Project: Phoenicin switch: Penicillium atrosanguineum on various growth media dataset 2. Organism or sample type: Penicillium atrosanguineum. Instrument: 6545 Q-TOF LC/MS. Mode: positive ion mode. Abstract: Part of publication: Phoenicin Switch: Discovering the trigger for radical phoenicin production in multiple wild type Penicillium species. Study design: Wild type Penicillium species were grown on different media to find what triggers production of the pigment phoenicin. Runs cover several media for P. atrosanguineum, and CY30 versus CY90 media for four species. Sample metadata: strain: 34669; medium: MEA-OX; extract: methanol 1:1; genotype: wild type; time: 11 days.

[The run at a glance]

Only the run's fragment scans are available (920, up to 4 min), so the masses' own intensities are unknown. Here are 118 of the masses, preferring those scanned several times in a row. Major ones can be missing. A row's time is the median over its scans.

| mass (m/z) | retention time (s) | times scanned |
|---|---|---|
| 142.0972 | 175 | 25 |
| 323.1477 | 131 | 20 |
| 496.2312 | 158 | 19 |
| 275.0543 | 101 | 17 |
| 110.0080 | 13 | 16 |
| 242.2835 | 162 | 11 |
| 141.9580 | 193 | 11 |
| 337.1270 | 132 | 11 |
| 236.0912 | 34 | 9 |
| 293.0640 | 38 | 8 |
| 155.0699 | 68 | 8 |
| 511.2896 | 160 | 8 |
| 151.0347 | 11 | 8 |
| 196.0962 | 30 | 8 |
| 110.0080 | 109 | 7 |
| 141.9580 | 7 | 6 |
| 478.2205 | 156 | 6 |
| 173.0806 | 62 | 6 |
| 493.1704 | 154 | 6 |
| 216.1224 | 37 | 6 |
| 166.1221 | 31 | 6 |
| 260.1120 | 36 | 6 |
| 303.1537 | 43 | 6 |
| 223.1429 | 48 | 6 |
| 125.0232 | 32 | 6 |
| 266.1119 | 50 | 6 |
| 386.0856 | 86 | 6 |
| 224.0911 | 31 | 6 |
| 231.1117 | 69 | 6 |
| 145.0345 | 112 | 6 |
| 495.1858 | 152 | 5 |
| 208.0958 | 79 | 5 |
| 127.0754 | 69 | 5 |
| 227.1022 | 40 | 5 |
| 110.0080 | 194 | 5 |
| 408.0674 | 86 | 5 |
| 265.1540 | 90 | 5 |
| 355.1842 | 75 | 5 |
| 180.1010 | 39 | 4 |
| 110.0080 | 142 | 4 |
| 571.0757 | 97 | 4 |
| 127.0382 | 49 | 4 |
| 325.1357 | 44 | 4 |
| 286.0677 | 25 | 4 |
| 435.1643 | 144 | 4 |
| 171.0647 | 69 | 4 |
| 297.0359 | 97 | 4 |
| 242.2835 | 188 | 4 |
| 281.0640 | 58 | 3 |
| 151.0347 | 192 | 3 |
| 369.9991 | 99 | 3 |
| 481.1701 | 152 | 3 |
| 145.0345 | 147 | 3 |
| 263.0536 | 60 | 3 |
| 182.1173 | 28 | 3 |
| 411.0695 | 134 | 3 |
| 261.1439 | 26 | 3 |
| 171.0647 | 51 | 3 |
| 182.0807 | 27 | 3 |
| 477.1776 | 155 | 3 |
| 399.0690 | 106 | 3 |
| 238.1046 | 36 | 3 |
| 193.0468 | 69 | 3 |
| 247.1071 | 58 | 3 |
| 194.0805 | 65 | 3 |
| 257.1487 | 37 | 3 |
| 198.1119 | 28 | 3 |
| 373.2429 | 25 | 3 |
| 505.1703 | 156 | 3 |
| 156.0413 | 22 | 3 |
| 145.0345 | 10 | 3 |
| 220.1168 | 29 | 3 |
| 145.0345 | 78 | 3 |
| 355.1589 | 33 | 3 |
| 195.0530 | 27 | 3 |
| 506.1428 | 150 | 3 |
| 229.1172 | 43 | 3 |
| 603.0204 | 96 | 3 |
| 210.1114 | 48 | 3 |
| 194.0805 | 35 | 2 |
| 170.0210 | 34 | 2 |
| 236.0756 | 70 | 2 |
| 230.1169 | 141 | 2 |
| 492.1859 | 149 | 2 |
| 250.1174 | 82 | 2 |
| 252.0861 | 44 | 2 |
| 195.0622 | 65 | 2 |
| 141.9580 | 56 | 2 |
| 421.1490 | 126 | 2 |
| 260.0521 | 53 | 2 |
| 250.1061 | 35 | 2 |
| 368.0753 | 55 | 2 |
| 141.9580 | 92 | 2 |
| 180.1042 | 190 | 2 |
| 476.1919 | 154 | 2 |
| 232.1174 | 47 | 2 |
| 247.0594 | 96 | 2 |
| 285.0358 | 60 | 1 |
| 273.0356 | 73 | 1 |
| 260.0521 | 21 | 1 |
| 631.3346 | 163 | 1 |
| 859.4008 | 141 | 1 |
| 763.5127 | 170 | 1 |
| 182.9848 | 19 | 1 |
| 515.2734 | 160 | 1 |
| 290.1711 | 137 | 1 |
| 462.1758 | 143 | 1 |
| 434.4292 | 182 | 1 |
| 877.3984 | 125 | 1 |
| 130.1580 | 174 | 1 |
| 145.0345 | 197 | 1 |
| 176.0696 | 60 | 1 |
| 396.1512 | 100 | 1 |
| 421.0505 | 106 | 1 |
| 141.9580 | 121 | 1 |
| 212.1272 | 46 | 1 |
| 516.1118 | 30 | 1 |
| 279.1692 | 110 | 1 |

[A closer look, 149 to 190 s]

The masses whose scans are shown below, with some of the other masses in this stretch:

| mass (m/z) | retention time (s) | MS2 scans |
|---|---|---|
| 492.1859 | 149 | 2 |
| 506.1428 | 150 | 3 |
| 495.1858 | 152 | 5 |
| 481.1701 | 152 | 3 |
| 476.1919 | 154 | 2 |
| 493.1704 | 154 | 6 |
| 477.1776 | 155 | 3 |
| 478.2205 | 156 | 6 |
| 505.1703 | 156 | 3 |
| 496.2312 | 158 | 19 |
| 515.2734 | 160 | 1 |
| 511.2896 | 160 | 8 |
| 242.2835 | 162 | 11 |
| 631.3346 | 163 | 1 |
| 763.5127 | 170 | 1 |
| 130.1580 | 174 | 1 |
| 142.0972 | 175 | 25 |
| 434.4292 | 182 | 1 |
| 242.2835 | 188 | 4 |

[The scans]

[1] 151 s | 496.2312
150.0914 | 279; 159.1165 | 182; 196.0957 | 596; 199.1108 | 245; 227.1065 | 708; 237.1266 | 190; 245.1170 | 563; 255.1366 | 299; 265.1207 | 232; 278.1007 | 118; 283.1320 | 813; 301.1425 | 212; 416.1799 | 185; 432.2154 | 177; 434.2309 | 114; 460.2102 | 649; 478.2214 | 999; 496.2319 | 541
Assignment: Best ion formula, uncertain: C28H34NO7+. Another ion of the same compound would help confirm this. Estimated probability 0.62.
Peaks:
- 150.0914 = C9H12NO+
- 159.1165 = C12H15+
- 196.0957 = C10H14NO3+
- 199.1108 = C14H15O+
- 227.1065 = C15H15O2+
- 237.1266 = C17H17O+
- 245.1170 = C15H17O3+
- 255.1366 = C17H19O2+
- 265.1207 = C18H17O2+
- 278.1007 = C14H16NO5+
- 283.1320 = C18H19O3+
- 301.1425 = C18H21O4+
- 432.2154 = C27H30NO4+ (loss of CH2O2 + H2O)
- 434.2309 = C27H32NO4+ (loss of CH2O3)
- 460.2102 = C28H30NO5+ (loss of 2 H2O)
- 478.2214 = C28H32NO6+ (loss of H2O)
- 496.2319 = C28H34NO7+ (precursor)

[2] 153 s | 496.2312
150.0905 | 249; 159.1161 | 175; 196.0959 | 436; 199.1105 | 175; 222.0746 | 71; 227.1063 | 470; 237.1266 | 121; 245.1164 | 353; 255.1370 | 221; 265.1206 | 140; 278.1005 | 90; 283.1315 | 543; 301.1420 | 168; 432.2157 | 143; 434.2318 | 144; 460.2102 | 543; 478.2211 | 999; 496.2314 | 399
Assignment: Best ion formula, uncertain: C28H34NO7+. Another ion of the same compound would help confirm this. Estimated probability 0.72.
Peaks:
- 150.0905 = C9H12NO+
- 159.1161 = C12H15+
- 196.0959 = C10H14NO3+
- 199.1105 = C14H15O+
- 222.0746 = C11H12NO4+
- 227.1063 = C15H15O2+
- 237.1266 = C17H17O+
- 245.1164 = C15H17O3+
- 255.1370 = C17H19O2+
- 265.1206 = C18H17O2+
- 278.1005 = C14H16NO5+
- 283.1315 = C18H19O3+
- 301.1420 = C18H21O4+
- 432.2157 = C27H30NO4+ (loss of CH2O2 + H2O)
- 434.2318 = C27H32NO4+ (loss of CH2O3)
- 460.2102 = C28H30NO5+ (loss of 2 H2O)
- 478.2211 = C28H32NO6+ (loss of H2O)
- 496.2314 = C28H34NO7+ (precursor)

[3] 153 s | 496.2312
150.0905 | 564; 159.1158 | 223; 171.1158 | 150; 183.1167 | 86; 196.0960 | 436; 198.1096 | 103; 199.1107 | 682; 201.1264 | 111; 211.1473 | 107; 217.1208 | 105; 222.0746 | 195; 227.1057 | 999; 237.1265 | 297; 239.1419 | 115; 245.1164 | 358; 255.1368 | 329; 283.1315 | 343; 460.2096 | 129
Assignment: Best ion formula, uncertain: C28H34NO7+. Another ion of the same compound would help confirm this. Estimated probability 0.77.
Peaks:
- 150.0905 = C9H12NO+
- 159.1158 = C12H15+
- 171.1158 = C13H15+
- 183.1167 = C14H15+
- 196.0960 = C10H14NO3+
- 198.1096 = C10H16NO3+
- 199.1107 = C14H15O+
- 201.1264 = C14H17O+
- 211.1473 = C16H19+
- 217.1208 = C14H17O2+
- 222.0746 = C11H12NO4+
- 227.1057 = C15H15O2+
- 237.1265 = C17H17O+
- 239.1419 = C17H19O+
- 245.1164 = C15H17O3+
- 255.1368 = C17H19O2+
- 283.1315 = C18H19O3+
- 460.2096 = C28H30NO5+ (loss of 2 H2O)

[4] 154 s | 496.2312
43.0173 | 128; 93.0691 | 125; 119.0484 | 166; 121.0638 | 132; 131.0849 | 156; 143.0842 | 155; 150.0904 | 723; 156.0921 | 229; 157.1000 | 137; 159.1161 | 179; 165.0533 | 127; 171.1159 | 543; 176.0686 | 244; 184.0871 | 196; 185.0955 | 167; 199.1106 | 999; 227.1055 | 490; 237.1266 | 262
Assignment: Best ion formula, uncertain: C28H34NO7+. Another ion of the same compound would help confirm this. Estimated probability 0.65.
Peaks:
- 43.0173 = C2H3O+
- 93.0691 = C7H9+
- 119.0484 = C8H7O+
- 121.0638 = C8H9O+
- 131.0849 = C10H11+
- 143.0842 = C11H11+
- 150.0904 = C9H12NO+
- 157.1000 = C12H13+
- 159.1161 = C12H15+
- 165.0533 = C9H9O3+
- 171.1159 = C13H15+
- 176.0686 = C10H10NO2+
- 185.0955 = C13H13O+
- 199.1106 = C14H15O+
- 227.1055 = C15H15O2+
- 237.1266 = C17H17O+

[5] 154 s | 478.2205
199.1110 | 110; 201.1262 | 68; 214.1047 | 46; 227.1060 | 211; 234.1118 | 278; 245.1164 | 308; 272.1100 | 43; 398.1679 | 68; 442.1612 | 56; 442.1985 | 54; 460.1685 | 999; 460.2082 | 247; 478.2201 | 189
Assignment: Best ion formula, uncertain: C28H32NO6+. Estimated probability 0.79.
Peaks:
- 199.1110 = C14H15O+
- 201.1262 = C14H17O+
- 214.1047 = C10H16NO4+
- 227.1060 = C15H15O2+
- 234.1118 = C13H16NO3+
- 245.1164 = C15H17O3+
- 272.1100 = C12H18NO6+
- 442.1985 = C28H28NO4+ (loss of 2 H2O)
- 460.2082 = C28H30NO5+ (loss of H2O)
- 478.2201 = C28H32NO6+ (precursor)

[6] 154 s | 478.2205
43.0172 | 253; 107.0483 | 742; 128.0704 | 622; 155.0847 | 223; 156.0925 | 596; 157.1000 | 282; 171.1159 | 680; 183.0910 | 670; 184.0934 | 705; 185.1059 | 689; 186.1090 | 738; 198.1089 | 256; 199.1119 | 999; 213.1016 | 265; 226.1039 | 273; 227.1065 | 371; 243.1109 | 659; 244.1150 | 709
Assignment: Ion C28H32NO6+, likely [M+H]+ of C28H31NO6; structure open. A better scan would help confirm this. Estimated probability 0.74.
Peaks:
- 43.0172 = C2H3O+
- 107.0483 = C7H7O+
- 128.0704 = C6H10NO2+
- 155.0847 = C12H11+
- 157.1000 = C12H13+
- 171.1159 = C13H15+
- 199.1119 = C14H15O+
- 227.1065 = C15H15O2+
- 244.1150 = C11H18NO5+

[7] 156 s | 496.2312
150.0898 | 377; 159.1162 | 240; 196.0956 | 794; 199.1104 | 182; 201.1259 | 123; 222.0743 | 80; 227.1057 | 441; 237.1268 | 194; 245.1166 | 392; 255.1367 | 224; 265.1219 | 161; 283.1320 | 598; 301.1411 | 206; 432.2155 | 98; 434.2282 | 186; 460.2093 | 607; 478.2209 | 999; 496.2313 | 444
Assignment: Best ion formula, uncertain: C28H34NO7+. Another ion of the same compound would help confirm this. Estimated probability 0.85.
Peaks:
- 150.0898 = C9H12NO+
- 159.1162 = C12H15+
- 196.0956 = C10H14NO3+
- 199.1104 = C14H15O+
- 201.1259 = C14H17O+
- 222.0743 = C11H12NO4+
- 227.1057 = C15H15O2+
- 237.1268 = C17H17O+
- 245.1166 = C15H17O3+
- 255.1367 = C17H19O2+
- 265.1219 = C18H17O2+
- 283.1320 = C18H19O3+
- 301.1411 = C18H21O4+
- 432.2155 = C27H30NO4+ (loss of CH2O2 + H2O)
- 460.2093 = C28H30NO5+ (loss of 2 H2O)
- 478.2209 = C28H32NO6+ (loss of H2O)
- 496.2313 = C28H34NO7+ (precursor)

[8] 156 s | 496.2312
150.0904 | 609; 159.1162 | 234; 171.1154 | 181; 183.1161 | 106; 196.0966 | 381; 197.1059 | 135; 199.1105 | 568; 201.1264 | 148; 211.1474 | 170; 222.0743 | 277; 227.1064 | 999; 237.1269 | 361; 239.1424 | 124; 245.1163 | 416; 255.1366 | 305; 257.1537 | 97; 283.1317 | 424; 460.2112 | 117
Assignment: Best ion formula, uncertain: C28H34NO7+. Another ion of the same compound would help confirm this. Estimated probability 0.86.
Peaks:
- 150.0904 = C9H12NO+
- 159.1162 = C12H15+
- 171.1154 = C13H15+
- 183.1161 = C14H15+
- 196.0966 = C10H14NO3+
- 199.1105 = C14H15O+
- 201.1264 = C14H17O+
- 211.1474 = C16H19+
- 222.0743 = C11H12NO4+
- 227.1064 = C15H15O2+
- 237.1269 = C17H17O+
- 239.1424 = C17H19O+
- 245.1163 = C15H17O3+
- 255.1366 = C17H19O2+
- 257.1537 = C17H21O2+
- 283.1317 = C18H19O3+
- 460.2112 = C28H30NO5+ (loss of 2 H2O)

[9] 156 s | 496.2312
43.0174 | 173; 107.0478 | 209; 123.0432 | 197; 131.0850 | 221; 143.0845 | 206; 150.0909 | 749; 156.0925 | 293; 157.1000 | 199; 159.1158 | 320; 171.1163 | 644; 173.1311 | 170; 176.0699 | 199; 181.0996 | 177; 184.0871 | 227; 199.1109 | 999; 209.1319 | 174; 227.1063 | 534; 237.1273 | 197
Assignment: Composition C28H34NO7+; not identified further. A better scan would help confirm this. Estimated probability 0.91.
Peaks:
- 43.0174 = C2H3O+
- 107.0478 = C7H7O+
- 123.0432 = C7H7O2+
- 131.0850 = C10H11+
- 143.0845 = C11H11+
- 150.0909 = C9H12NO+
- 157.1000 = C12H13+
- 159.1158 = C12H15+
- 171.1163 = C13H15+
- 173.1311 = C13H17+
- 176.0699 = C10H10NO2+
- 181.0996 = C14H13+
- 199.1109 = C14H15O+
- 209.1319 = C16H17+
- 227.1063 = C15H15O2+
- 237.1273 = C17H17O+

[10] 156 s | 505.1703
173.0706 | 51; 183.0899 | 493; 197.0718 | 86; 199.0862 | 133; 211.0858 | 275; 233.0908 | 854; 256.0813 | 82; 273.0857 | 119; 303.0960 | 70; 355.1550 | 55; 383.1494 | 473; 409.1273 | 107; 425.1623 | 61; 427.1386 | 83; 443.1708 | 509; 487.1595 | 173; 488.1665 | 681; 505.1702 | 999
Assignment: Neutral losses: H2O to 487.1595. Candidate ion formulas, none certain: C26H25N4O7+ 0.20. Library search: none.

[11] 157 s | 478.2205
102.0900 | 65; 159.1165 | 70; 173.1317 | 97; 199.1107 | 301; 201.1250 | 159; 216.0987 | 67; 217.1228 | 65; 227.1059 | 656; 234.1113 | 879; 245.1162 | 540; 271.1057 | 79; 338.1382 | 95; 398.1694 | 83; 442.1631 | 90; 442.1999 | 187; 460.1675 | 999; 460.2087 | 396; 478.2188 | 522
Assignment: Best ion formula, uncertain: C28H32NO6+. Estimated probability 0.79.
Peaks:
- 102.0900 = C5H12NO+
- 159.1165 = C12H15+
- 173.1317 = C13H17+
- 199.1107 = C14H15O+
- 201.1250 = C14H17O+
- 217.1228 = C14H17O2+
- 227.1059 = C15H15O2+
- 234.1113 = C13H16NO3+
- 245.1162 = C15H17O3+
- 338.1382 = C20H20NO4+
- 442.1999 = C28H28NO4+ (loss of 2 H2O)
- 460.2087 = C28H30NO5+ (loss of H2O)
- 478.2188 = C28H32NO6+ (precursor)

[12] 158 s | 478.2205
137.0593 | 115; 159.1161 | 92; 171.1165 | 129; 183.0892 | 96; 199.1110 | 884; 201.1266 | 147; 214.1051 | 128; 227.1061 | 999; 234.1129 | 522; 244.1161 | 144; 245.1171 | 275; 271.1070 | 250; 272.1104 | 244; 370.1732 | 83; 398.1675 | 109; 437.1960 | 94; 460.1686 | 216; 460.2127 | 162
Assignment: Best ion formula, uncertain: C28H32NO6+. Estimated probability 0.79.
Peaks:
- 137.0593 = C8H9O2+
- 159.1161 = C12H15+
- 171.1165 = C13H15+
- 199.1110 = C14H15O+
- 201.1266 = C14H17O+
- 214.1051 = C10H16NO4+
- 227.1061 = C15H15O2+
- 234.1129 = C13H16NO3+
- 244.1161 = C11H18NO5+
- 245.1171 = C15H17O3+
- 272.1104 = C12H18NO6+
- 437.1960 = C26H29O6+ (loss of C2H3N)
- 460.2127 = C28H30NO5+ (loss of H2O)

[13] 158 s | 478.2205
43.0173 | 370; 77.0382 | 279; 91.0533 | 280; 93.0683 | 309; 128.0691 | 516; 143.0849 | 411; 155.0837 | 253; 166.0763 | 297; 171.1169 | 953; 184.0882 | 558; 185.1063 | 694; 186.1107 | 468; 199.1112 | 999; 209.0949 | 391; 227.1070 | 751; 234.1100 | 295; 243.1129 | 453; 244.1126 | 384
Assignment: Ion C28H32NO6+, likely [M+H]+ of C28H31NO6; structure open. A better scan would help confirm this. Estimated probability 0.74.
Peaks:
- 43.0173 = C2H3O+
- 77.0382 = C6H5+
- 91.0533 = C7H7+
- 93.0683 = C7H9+
- 128.0691 = C6H10NO2+
- 143.0849 = C11H11+
- 155.0837 = C12H11+
- 171.1169 = C13H15+
- 186.1107 = C9H16NO3+
- 199.1112 = C14H15O+
- 209.0949 = C15H13O+
- 227.1070 = C15H15O2+
- 234.1100 = C13H16NO3+
- 244.1126 = C18H14N+

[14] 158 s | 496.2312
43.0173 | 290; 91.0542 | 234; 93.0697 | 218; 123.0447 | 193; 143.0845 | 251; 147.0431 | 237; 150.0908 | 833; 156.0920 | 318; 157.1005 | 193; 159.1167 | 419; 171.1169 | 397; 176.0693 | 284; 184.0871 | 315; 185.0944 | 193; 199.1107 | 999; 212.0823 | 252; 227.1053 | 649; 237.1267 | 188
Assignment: Composition C28H34NO7+; not identified further. A better scan would help confirm this. Estimated probability 0.91.
Peaks:
- 43.0173 = C2H3O+
- 91.0542 = C7H7+
- 93.0697 = C7H9+
- 123.0447 = C7H7O2+
- 143.0845 = C11H11+
- 147.0431 = C9H7O2+
- 150.0908 = C9H12NO+
- 157.1005 = C12H13+
- 159.1167 = C12H15+
- 171.1169 = C13H15+
- 176.0693 = C10H10NO2+
- 185.0944 = C13H13O+
- 199.1107 = C14H15O+
- 227.1053 = C15H15O2+
- 237.1267 = C17H17O+

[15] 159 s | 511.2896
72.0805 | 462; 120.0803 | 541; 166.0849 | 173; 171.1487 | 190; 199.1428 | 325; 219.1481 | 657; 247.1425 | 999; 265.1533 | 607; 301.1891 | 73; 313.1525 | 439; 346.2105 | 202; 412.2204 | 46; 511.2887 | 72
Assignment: Ion C28H39N4O5+, likely [M+H]+ of C28H38N4O5; structure open. A better scan would help confirm this. Estimated probability 0.89.
Peaks:
- 72.0805 = C4H10N+
- 120.0803 = C8H10N+
- 166.0849 = C9H12NO2+
- 171.1487 = C9H19N2O+
- 199.1428 = C10H19N2O2+
- 219.1481 = C13H19N2O+
- 247.1425 = C14H19N2O2+
- 265.1533 = C14H21N2O3+
- 346.2105 = C19H28N3O3+
- 412.2204 = C23H30N3O4+ (loss of C5H9NO)
- 511.2887 = C28H39N4O5+ (precursor)

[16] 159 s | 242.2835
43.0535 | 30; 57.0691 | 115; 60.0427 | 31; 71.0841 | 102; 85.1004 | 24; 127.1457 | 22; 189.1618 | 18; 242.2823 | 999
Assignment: Composition C16H36N+; not identified further. Estimated probability 1.00.
Peaks:
- 43.0535 = C3H7+
- 57.0691 = C4H9+
- 71.0841 = C5H11+
- 85.1004 = C6H13+
- 242.2823 = C16H36N+ (precursor)

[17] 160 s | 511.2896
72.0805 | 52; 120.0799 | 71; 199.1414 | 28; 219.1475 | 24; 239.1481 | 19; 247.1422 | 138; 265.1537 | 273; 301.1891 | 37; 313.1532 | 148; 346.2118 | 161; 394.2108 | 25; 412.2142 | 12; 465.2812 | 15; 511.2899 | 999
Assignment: Ion C28H39N4O5+, likely [M+H]+ of C28H38N4O5; structure open. A better scan would help confirm this. Estimated probability 0.89.
Peaks:
- 72.0805 = C4H10N+
- 120.0799 = C8H10N+
- 199.1414 = C10H19N2O2+
- 219.1475 = C13H19N2O+
- 239.1481 = C11H19N4O2+
- 265.1537 = C14H21N2O3+
- 394.2108 = C23H28N3O3+
- 465.2812 = C27H37N4O3+ (loss of CH2O2)
- 511.2899 = C28H39N4O5+ (precursor)

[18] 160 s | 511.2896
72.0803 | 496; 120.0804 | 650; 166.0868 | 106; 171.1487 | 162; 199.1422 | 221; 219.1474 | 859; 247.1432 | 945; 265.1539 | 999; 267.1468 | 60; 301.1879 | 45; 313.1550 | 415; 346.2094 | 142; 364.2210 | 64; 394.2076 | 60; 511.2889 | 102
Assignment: Ion C28H39N4O5+, likely [M+H]+ of C28H38N4O5; structure open. A better scan would help confirm this. Estimated probability 0.89.
Peaks:
- 72.0803 = C4H10N+
- 120.0804 = C8H10N+
- 166.0868 = C9H12NO2+
- 171.1487 = C9H19N2O+
- 199.1422 = C10H19N2O2+
- 219.1474 = C13H19N2O+
- 247.1432 = C14H19N2O2+
- 265.1539 = C14H21N2O3+
- 313.1550 = C18H21N2O3+
- 346.2094 = C19H28N3O3+
- 364.2210 = C19H30N3O4+
- 394.2076 = C23H28N3O3+
- 511.2889 = C28H39N4O5+ (precursor)

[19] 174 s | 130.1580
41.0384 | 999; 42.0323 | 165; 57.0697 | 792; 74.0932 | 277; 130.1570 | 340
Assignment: Composition C8H20N+; not identified further. Estimated probability 1.00.
Peaks:
- 41.0384 = C3H5+
- 57.0697 = C4H9+ (loss of C4H11N)
- 130.1570 = C8H20N+ (precursor)

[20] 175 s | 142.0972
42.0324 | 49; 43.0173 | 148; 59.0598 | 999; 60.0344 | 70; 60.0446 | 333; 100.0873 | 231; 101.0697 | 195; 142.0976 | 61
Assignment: Ion C6H12N3O+, likely [M+H]+ of C6H11N3O; structure open. Estimated probability 0.90.
Peaks:
- 42.0324 = C2H4N+
- 43.0173 = C2H3O+ (loss of C4H9N3)
- 59.0598 = C2H7N2+ (loss of C4H5NO)
- 60.0446 = C2H6NO+ (loss of C4H6N2)
- 100.0873 = C4H10N3+ (loss of C2H2O)
- 101.0697 = C4H9N2O+ (loss of C2H3N)
- 142.0976 = C6H12N3O+ (precursor)

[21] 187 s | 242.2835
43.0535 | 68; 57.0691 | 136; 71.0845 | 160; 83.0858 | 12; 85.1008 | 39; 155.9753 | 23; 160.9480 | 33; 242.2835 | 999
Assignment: Composition C16H36N+; not identified further. Estimated probability 1.00. Class: Organonitrogen compounds.
Peaks:
- 43.0535 = C3H7+
- 57.0691 = C4H9+
- 71.0845 = C5H11+
- 83.0858 = C6H11+
- 85.1008 = C6H13+
- 242.2835 = C16H36N+ (precursor)

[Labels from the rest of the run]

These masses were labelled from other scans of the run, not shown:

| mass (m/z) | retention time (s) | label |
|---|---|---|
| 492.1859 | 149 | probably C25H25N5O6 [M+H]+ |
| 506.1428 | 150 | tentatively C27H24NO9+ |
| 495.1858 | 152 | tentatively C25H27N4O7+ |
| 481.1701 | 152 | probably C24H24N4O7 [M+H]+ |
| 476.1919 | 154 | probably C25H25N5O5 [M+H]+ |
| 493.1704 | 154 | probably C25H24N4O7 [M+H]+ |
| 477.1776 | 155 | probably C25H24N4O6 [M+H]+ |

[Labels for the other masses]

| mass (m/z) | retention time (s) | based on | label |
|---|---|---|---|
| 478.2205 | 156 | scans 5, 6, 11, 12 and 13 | probably C28H31NO6 [M+H]+ |
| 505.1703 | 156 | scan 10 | no label |
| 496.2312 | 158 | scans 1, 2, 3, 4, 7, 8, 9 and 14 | tentatively C28H34NO7+ |
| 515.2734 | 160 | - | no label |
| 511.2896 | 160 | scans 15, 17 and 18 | probably C28H38N4O5 [M+H]+ |
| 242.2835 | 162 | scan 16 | C16H36N+ |
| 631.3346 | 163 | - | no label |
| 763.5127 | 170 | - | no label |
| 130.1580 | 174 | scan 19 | C8H20N+ |
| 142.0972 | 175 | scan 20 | probably C6H11N3O [M+H]+ |
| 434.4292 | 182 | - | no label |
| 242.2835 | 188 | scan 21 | C16H36N+ |